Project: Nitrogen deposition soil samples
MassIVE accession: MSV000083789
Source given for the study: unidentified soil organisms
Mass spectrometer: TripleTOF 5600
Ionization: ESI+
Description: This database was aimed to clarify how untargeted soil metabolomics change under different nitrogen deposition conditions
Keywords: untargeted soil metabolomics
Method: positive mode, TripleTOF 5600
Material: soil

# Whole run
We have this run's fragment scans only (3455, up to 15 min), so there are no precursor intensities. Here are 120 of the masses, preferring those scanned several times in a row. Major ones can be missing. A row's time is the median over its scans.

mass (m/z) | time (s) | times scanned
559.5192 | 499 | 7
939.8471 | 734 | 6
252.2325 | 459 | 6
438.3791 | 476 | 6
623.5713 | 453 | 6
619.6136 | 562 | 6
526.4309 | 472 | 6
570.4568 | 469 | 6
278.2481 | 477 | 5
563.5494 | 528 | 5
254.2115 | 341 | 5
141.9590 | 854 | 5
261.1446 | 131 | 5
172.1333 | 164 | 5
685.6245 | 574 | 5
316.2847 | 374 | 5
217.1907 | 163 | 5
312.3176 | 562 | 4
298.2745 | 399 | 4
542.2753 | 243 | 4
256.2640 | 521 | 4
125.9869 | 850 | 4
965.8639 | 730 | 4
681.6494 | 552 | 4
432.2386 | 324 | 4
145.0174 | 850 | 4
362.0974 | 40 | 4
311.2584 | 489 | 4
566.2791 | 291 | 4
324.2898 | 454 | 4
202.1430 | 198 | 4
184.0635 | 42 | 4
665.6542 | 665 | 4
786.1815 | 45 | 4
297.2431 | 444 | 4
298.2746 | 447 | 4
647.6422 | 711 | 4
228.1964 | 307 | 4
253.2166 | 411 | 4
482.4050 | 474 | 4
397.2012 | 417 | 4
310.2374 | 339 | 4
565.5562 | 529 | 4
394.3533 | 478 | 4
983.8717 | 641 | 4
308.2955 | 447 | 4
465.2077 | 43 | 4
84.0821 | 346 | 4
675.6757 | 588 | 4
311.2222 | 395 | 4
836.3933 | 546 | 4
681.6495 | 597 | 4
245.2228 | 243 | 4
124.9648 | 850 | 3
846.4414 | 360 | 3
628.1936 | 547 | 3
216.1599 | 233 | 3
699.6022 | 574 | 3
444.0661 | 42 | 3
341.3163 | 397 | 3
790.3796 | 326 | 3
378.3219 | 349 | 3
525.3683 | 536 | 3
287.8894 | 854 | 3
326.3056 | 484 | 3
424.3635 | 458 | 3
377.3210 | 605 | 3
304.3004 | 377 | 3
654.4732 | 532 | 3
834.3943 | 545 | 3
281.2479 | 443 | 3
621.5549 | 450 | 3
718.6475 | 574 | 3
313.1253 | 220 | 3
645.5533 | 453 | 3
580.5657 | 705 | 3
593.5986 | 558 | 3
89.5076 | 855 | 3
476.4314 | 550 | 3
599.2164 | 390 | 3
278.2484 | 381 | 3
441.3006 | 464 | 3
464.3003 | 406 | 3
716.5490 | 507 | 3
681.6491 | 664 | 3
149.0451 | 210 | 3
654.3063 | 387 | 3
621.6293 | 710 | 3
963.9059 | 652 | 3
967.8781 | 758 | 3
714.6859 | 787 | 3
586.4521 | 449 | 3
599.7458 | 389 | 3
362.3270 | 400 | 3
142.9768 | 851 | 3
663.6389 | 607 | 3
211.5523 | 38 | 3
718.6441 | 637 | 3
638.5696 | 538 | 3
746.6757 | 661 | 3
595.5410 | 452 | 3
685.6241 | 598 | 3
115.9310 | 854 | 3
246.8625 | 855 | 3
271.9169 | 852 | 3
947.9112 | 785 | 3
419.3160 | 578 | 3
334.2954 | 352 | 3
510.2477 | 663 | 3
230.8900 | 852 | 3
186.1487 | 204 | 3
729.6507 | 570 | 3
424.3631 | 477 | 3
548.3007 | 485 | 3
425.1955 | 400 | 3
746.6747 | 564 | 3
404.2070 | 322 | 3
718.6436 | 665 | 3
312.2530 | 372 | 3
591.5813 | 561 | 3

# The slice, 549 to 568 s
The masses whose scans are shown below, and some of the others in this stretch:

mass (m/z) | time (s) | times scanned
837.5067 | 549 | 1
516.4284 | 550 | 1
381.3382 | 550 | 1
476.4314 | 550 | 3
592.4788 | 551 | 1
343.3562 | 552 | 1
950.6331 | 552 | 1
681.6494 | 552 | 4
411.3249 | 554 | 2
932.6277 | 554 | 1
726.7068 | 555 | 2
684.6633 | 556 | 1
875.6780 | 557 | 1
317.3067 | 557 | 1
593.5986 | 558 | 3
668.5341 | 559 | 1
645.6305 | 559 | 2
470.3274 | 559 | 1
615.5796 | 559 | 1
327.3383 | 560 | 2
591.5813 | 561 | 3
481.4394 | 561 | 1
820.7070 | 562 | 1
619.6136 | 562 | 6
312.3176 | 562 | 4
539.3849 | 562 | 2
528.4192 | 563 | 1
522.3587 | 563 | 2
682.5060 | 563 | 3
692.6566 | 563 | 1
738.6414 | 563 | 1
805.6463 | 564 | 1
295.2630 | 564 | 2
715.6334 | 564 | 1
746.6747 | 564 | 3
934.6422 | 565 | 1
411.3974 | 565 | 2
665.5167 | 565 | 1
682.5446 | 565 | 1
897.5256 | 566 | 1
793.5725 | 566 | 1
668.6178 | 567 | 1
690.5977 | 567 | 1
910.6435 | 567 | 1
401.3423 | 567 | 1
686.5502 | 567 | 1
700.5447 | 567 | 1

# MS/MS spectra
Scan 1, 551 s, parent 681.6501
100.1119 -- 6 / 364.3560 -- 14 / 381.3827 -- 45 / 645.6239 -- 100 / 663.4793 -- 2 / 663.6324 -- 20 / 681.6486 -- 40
Ion formula probably C42H85N2O4+. A better scan would help confirm this.

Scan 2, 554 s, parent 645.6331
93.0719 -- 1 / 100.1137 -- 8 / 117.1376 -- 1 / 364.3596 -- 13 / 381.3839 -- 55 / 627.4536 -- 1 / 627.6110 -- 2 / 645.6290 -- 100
Likely N-[6-[[(Z)-octadec-9-enoyl]amino]hexyl]octadec-9-enamide, CCCCCCCCC=CCCCCCCCC(=O)NCCCCCCNC(=O)CCCCCCCC=CCCCCCCCC or a close isomer (C42H80N2O2, [M+H]+). Estimated probability 0.73.
Fragment ions:
645.6290 C42H81N2O2+ (precursor)
381.3839 C24H49N2O+
364.3596 C24H46NO+
100.1137 C6H14N+

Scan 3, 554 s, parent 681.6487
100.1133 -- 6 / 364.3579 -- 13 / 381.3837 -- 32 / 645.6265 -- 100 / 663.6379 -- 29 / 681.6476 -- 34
Ion formula C42H85N2O4+; adduct and structure open. Estimated probability 0.98.
Fragment ions:
681.6476 C42H85N2O4+ (precursor)
663.6379 C42H83N2O3+ (loss of H2O)
645.6265 C42H81N2O2+ (loss of 2 H2O)
381.3837 C24H49N2O+
364.3579 C24H46NO+
100.1133 C6H14N+

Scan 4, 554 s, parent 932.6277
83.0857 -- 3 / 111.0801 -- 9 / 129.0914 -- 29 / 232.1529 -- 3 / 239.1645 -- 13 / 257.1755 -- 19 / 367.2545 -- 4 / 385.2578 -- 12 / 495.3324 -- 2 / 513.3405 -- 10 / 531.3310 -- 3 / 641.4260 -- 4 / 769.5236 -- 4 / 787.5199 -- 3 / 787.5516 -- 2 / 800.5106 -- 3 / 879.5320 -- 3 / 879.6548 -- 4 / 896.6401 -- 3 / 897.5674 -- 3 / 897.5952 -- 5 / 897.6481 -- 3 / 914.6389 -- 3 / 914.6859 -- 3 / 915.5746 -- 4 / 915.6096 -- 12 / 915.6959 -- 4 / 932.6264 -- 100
Neutral losses: H2O + NH3 to 897.5952. Small ions: 83.0857 C6H11+. Formula: undetermined. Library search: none.

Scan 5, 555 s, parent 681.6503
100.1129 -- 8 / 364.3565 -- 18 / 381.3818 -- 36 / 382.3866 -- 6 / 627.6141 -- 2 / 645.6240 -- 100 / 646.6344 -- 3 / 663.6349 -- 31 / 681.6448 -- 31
Ion formula probably C42H85N2O4+. Another ion of the same compound would help confirm this.

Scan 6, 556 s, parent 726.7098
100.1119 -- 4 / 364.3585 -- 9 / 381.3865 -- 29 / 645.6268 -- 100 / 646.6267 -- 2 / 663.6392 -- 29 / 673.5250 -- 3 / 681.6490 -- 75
Neutral losses: C2H7N to 681.6490. Candidate ion formulas, none certain: C49H92NO2+ 0.73. Under C49H92NO2+: fragments: 663.6392 C47H83O+, 364.3585 C24H46NO+. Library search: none.

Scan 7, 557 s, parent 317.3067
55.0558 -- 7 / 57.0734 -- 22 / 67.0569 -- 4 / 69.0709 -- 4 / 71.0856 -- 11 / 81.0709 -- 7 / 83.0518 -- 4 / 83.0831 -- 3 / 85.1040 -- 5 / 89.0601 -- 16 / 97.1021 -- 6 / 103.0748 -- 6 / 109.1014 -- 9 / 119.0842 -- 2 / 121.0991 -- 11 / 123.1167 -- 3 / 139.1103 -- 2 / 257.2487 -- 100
Ion formula probably C19H41O3+. Estimated probability 0.53.
Fragment ions:
257.2487 C16H33O2+ (loss of C3H8O)
109.1014 C8H13+
103.0748 C5H11O2+
97.1021 C7H13+
81.0709 C6H9+
71.0856 C5H11+
55.0558 C4H7+

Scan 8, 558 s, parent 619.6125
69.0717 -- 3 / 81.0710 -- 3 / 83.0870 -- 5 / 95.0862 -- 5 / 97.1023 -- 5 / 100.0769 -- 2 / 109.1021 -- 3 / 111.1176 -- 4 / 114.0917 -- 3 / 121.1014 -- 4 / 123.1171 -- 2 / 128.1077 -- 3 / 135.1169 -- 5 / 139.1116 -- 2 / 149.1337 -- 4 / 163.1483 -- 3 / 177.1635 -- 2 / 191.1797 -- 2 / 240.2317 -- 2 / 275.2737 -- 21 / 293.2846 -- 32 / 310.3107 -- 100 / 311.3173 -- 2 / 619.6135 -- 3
Ion formula C40H79N2O2+; adduct and structure open. Estimated probability 0.93.
Fragment ions:
619.6135 C40H79N2O2+ (precursor)
310.3107 C20H40NO+
293.2846 C20H37O+
275.2737 C20H35+
149.1337 C11H17+
135.1169 C10H15+
111.1176 C8H15+
97.1023 C7H13+
95.0862 C7H11+
83.0870 C6H11+

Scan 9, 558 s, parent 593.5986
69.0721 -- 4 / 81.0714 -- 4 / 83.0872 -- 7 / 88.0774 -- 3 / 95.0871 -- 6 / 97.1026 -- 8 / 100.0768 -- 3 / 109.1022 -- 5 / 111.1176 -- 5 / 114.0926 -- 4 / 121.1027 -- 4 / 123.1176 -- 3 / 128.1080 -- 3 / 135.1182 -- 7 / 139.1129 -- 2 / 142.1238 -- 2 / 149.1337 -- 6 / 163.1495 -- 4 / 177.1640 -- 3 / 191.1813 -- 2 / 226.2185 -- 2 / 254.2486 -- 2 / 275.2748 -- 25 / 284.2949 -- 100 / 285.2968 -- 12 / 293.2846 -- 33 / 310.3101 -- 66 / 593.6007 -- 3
Ion formula probably C38H77N2O2+. Estimated probability 0.86.
Fragment ions:
593.6007 C38H77N2O2+ (precursor)
310.3101 C20H40NO+
293.2846 C20H37O+
284.2949 C18H38NO+
275.2748 C20H35+
163.1495 C12H19+
149.1337 C11H17+
135.1182 C10H15+
121.1027 C9H13+
111.1176 C8H15+
109.1022 C8H13+
97.1026 C7H13+
95.0871 C7H11+
81.0714 C6H9+

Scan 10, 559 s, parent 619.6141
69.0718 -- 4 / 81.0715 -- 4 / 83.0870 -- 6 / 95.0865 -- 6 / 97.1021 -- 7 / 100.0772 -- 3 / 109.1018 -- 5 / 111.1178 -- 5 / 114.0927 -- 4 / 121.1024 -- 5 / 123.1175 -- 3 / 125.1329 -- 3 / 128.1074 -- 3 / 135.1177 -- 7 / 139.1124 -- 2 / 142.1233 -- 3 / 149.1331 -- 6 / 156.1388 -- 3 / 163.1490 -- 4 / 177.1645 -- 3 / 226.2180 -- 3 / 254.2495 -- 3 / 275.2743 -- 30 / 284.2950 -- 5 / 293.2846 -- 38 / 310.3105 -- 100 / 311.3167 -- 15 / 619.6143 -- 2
Ion formula C40H79N2O2+; adduct and structure open. Estimated probability 0.93.
Fragment ions:
619.6143 C40H79N2O2+ (precursor)
310.3105 C20H40NO+
293.2846 C20H37O+
284.2950 C18H38NO+
275.2743 C20H35+
163.1490 C12H19+
149.1331 C11H17+
135.1177 C10H15+
121.1024 C9H13+
114.0927 C6H12NO+
111.1178 C8H15+
109.1018 C8H13+
97.1021 C7H13+
95.0865 C7H11+
83.0870 C6H11+
81.0715 C6H9+

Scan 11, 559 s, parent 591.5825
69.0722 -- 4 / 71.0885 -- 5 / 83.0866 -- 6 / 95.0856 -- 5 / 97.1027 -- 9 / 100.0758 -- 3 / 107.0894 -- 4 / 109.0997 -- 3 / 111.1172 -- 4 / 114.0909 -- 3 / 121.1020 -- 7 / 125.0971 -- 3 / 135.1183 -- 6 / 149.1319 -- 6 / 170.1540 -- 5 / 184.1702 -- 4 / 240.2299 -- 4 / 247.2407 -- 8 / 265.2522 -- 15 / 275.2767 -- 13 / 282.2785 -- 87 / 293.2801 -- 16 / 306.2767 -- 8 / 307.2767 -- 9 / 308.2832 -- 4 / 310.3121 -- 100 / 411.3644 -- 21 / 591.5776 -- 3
Ion formula probably C38H75N2O2+. Estimated probability 0.68.
Fragment ions:
591.5776 C38H75N2O2+ (precursor)
310.3121 C20H40NO+
307.2767 C19H35N2O+
282.2785 C18H36NO+
265.2522 C18H33O+
184.1702 C11H22NO+
170.1540 C10H20NO+
149.1319 C11H17+
135.1183 C10H15+
121.1020 C9H13+
97.1027 C7H13+
95.0856 C7H11+
83.0866 C6H11+

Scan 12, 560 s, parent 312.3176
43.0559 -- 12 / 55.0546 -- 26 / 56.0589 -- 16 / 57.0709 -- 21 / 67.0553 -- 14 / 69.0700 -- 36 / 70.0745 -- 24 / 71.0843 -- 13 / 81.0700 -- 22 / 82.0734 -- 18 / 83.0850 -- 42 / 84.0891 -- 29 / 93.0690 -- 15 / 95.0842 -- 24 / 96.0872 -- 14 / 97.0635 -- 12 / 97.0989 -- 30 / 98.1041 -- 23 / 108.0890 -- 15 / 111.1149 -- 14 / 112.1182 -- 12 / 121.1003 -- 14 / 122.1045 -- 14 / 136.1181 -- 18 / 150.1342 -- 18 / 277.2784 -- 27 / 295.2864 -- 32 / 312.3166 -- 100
Small ions: 83.0850 C6H11+, 81.0700 C6H9+, 71.0843 C5H11+, 69.0700 C5H9+, 67.0553 C5H7+, 57.0709 C4H9+, 55.0546 C4H7+. Formula: undetermined. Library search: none.

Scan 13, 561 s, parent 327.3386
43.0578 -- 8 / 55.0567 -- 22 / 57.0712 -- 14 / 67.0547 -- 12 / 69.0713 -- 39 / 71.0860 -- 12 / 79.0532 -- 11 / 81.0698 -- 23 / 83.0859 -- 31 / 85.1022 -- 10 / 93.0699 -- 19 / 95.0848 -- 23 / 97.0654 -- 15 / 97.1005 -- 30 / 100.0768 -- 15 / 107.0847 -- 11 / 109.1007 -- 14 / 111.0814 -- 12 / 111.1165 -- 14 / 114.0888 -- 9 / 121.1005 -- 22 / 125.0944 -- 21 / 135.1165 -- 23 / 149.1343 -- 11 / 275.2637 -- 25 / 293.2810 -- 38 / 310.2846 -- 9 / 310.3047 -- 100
C20H43N2O+; most likely C20H42N2O as [M+H]+. No structure assigned. Estimated probability 0.86.
Fragment ions:
135.1165 C10H15+
121.1005 C9H13+
111.1165 C8H15+
111.0814 C7H11O+
109.1007 C8H13+
107.0847 C8H11+
100.0768 C5H10NO+
97.1005 C7H13+
97.0654 C6H9O+
95.0848 C7H11+
93.0699 C7H9+
85.1022 C6H13+
83.0859 C6H11+
81.0698 C6H9+
79.0532 C6H7+
71.0860 C5H11+
69.0713 C5H9+
67.0547 C5H7+
57.0712 C4H9+

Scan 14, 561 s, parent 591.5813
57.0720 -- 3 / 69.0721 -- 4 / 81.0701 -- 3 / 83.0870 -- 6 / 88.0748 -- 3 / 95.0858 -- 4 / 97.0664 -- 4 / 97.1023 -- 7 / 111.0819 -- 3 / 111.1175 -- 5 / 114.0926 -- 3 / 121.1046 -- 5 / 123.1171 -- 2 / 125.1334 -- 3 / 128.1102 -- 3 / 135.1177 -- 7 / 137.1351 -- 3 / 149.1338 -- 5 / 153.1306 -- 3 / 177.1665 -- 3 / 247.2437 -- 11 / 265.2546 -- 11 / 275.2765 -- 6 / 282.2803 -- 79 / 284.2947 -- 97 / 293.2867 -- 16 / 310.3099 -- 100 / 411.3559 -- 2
Ion formula probably C38H75N2O2+. Estimated probability 0.68.
Fragment ions:
310.3099 C20H40NO+
293.2867 C20H37O+
284.2947 C18H38NO+
282.2803 C18H36NO+
265.2546 C18H33O+
247.2437 C18H31+
149.1338 C11H17+
135.1177 C10H15+
111.1175 C8H15+
97.1023 C7H13+
83.0870 C6H11+

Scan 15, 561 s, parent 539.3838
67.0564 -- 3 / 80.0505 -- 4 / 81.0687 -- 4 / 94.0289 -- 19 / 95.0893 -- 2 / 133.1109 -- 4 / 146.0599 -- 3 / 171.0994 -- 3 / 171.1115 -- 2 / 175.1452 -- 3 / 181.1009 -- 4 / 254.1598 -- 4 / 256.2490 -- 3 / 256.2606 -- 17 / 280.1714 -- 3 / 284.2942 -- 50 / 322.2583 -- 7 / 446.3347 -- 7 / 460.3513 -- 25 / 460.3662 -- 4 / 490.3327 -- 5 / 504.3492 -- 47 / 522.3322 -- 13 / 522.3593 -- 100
Ion formula probably C33H51N2O4+. Estimated probability 0.68.
Fragment ions:
522.3593 C33H48NO4+ (loss of NH3)
504.3492 C33H46NO3+ (loss of H2O + NH3)
490.3327 C32H44NO3+
284.2942 C18H38NO+
181.1009 C14H13+
94.0289 C5H4NO+
81.0687 C6H9+

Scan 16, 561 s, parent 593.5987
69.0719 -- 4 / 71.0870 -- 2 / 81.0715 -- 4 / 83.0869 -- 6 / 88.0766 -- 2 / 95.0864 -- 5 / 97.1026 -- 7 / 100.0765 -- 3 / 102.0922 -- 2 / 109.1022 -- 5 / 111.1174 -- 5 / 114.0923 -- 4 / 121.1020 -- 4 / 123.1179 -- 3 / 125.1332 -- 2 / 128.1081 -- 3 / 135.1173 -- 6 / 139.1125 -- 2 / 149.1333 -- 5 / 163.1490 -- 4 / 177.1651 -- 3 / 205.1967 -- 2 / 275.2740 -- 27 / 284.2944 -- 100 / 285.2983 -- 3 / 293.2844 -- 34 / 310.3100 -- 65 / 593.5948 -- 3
Ion formula probably C38H77N2O2+. Estimated probability 0.86.
Fragment ions:
593.5948 C38H77N2O2+ (precursor)
310.3100 C20H40NO+
293.2844 C20H37O+
284.2944 C18H38NO+
275.2740 C20H35+
149.1333 C11H17+
135.1173 C10H15+
121.1020 C9H13+
111.1174 C8H15+
109.1022 C8H13+
97.1026 C7H13+
95.0864 C7H11+
83.0869 C6H11+

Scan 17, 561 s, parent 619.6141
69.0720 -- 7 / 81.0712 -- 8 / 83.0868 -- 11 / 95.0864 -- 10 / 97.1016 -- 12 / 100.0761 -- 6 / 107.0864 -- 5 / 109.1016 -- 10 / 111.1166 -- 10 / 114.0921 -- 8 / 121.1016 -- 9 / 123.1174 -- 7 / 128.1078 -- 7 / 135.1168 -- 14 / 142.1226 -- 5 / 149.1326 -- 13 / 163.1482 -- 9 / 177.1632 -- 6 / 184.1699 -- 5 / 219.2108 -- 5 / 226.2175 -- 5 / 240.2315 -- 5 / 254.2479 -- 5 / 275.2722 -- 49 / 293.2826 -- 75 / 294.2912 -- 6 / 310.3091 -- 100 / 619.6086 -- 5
Ion formula C40H79N2O2+; adduct and structure open. Estimated probability 0.93.
Fragment ions:
619.6086 C40H79N2O2+ (precursor)
310.3091 C20H40NO+
293.2826 C20H37O+
254.2479 C16H32NO+
240.2315 C15H30NO+
226.2175 C14H28NO+
219.2108 C16H27+
184.1699 C11H22NO+
177.1632 C13H21+
163.1482 C12H19+
149.1326 C11H17+
142.1226 C8H16NO+
135.1168 C10H15+
128.1078 C7H14NO+
123.1174 C9H15+
121.1016 C9H13+
114.0921 C6H12NO+
111.1166 C8H15+
109.1016 C8H13+
107.0864 C8H11+
100.0761 C5H10NO+
97.1016 C7H13+
95.0864 C7H11+
83.0868 C6H11+
81.0712 C6H9+

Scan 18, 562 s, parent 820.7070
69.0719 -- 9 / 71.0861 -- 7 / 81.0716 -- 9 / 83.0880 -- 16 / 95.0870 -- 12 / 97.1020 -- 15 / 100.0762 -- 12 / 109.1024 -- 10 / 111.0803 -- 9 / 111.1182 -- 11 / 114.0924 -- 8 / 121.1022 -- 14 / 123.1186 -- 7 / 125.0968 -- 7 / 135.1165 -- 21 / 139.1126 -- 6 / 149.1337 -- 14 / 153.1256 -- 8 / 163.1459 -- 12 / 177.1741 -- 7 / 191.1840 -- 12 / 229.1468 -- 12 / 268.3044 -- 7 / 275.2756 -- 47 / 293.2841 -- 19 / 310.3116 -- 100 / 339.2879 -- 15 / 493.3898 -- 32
Small ions: 149.1337 C11H17+, 121.1022 C9H13+, 111.1182 C8H15+, 109.1024 C8H13+, 97.1020 C7H13+, 95.0870 C7H11+, 71.0861 C5H11+. Formula: undetermined. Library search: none.

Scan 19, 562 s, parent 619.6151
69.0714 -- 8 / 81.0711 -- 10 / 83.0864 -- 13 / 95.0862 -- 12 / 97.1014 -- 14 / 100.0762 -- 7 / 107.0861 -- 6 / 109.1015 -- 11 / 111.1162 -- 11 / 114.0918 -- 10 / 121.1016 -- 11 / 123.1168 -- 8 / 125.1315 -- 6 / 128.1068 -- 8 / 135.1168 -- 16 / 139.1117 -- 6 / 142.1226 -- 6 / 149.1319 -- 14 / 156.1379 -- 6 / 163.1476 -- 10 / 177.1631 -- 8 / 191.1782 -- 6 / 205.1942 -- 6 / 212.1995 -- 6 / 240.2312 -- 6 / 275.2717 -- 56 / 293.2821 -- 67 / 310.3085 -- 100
Ion formula C40H79N2O2+; adduct and structure open. Estimated probability 0.93.
Fragment ions:
310.3085 C20H40NO+
293.2821 C20H37O+
240.2312 C15H30NO+
212.1995 C13H26NO+
205.1942 C15H25+
191.1782 C14H23+
177.1631 C13H21+
163.1476 C12H19+
156.1379 C9H18NO+
149.1319 C11H17+
142.1226 C8H16NO+
139.1117 C9H15O+
135.1168 C10H15+
128.1068 C7H14NO+
125.1315 C9H17+
123.1168 C9H15+
121.1016 C9H13+
114.0918 C6H12NO+
111.1162 C8H15+
109.1015 C8H13+
107.0861 C8H11+
100.0762 C5H10NO+
97.1014 C7H13+
95.0862 C7H11+
83.0864 C6H11+
81.0711 C6H9+
69.0714 C5H9+

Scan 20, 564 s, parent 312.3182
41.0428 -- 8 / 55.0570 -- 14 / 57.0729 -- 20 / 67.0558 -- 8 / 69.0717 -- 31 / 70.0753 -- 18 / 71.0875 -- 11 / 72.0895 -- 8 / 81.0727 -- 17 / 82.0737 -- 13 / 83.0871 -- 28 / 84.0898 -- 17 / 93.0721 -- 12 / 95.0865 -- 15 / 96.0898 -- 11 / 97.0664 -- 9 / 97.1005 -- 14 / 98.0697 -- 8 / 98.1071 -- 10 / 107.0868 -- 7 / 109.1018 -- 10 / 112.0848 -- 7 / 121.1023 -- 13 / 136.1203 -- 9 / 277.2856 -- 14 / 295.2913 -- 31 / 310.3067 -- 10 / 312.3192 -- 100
Neutral losses: NH3 to 295.2913. Small ions: 109.1018 C8H13+, 107.0868 C8H11+, 97.1005 C7H13+, 97.0664 C6H9O+, 95.0865 C7H11+, 83.0871 C6H11+, 67.0558 C5H7+. Formula: undetermined. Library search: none.

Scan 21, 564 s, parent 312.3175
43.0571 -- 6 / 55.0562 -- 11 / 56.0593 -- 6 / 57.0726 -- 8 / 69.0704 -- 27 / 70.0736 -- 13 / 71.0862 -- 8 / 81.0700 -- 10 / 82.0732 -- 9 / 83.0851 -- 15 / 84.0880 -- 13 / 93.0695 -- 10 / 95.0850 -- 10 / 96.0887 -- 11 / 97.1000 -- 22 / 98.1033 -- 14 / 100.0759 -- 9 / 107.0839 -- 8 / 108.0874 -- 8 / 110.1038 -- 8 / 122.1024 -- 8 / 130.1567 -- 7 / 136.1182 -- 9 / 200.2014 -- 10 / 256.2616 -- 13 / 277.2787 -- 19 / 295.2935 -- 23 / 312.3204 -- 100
Neutral losses: NH3 to 295.2935. Small ions: 97.1000 C7H13+, 83.0851 C6H11+, 81.0700 C6H9+, 71.0862 C5H11+, 69.0704 C5H9+. Formula: undetermined. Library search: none.

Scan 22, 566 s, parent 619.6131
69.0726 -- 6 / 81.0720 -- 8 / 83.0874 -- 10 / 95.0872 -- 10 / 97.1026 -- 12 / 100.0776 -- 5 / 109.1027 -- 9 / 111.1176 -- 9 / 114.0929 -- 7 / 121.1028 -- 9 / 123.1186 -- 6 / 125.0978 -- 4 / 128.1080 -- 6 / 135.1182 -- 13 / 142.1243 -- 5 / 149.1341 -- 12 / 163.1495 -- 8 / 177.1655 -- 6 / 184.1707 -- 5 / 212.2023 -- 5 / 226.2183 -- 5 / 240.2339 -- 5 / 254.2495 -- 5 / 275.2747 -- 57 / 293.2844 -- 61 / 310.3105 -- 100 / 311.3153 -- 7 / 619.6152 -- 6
Ion formula C40H79N2O2+; adduct and structure open. Estimated probability 0.93.
Fragment ions:
619.6152 C40H79N2O2+ (precursor)
310.3105 C20H40NO+
293.2844 C20H37O+
275.2747 C20H35+
254.2495 C16H32NO+
240.2339 C15H30NO+
226.2183 C14H28NO+
212.2023 C13H26NO+
184.1707 C11H22NO+
177.1655 C13H21+
163.1495 C12H19+
149.1341 C11H17+
142.1243 C8H16NO+
135.1182 C10H15+
128.1080 C7H14NO+
125.0978 C8H13O+
123.1186 C9H15+
121.1028 C9H13+
114.0929 C6H12NO+
111.1176 C8H15+
109.1027 C8H13+
97.1026 C7H13+
95.0872 C7H11+

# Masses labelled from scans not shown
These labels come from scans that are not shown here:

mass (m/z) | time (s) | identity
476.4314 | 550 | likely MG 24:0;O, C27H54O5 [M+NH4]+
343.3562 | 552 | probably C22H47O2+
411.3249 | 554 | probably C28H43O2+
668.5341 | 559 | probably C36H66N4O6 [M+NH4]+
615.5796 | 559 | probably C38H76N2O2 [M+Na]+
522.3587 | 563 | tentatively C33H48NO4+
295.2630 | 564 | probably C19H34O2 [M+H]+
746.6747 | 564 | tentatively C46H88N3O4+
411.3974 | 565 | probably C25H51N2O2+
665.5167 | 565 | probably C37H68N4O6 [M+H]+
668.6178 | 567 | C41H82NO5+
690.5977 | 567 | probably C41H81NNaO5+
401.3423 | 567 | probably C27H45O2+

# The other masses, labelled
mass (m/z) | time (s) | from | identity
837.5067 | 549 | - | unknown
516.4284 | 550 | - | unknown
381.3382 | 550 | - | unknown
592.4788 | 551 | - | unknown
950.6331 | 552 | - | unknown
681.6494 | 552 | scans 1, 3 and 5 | tentatively C42H85N2O4+
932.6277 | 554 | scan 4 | unknown
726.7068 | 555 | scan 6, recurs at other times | unknown (perhaps background, or a peak's tail)
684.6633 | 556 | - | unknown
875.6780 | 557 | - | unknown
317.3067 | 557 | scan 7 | tentatively C19H41O3+
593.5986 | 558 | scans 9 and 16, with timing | probably [M+H]+ of the molecule that gives 615.5796 (C38H76N2O2)
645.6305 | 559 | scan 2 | likely N-[6-[[(Z)-octadec-9-enoyl]amino]hexyl]octadec-9-enamide or an isomer, C42H80N2O2 [M+H]+, usually a lab contaminant
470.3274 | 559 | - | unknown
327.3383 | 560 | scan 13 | probably C20H42N2O [M+H]+
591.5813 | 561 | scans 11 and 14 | tentatively C38H75N2O2+
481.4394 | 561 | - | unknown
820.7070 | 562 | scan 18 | unknown
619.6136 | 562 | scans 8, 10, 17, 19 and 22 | C40H79N2O2+
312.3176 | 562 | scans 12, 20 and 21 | unknown
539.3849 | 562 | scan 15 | tentatively C33H51N2O4+
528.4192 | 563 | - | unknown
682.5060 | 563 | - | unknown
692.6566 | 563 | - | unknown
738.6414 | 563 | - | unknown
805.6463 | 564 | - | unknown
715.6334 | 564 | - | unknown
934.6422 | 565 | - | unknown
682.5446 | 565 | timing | probably [M+NH4]+ of the molecule that gives 665.5167 (C37H68N4O6)
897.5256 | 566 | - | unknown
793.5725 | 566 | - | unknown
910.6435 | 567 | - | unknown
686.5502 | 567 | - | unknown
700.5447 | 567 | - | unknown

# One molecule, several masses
- At 559 s, 2 masses probably come from one molecule, C38H76N2O2: 615.5796 [M+Na]+ and 593.5986 [M+H]+.
- At 565 s, 2 masses probably come from one molecule, C37H68N4O6: 665.5167 [M+H]+ and 682.5446 [M+NH4]+.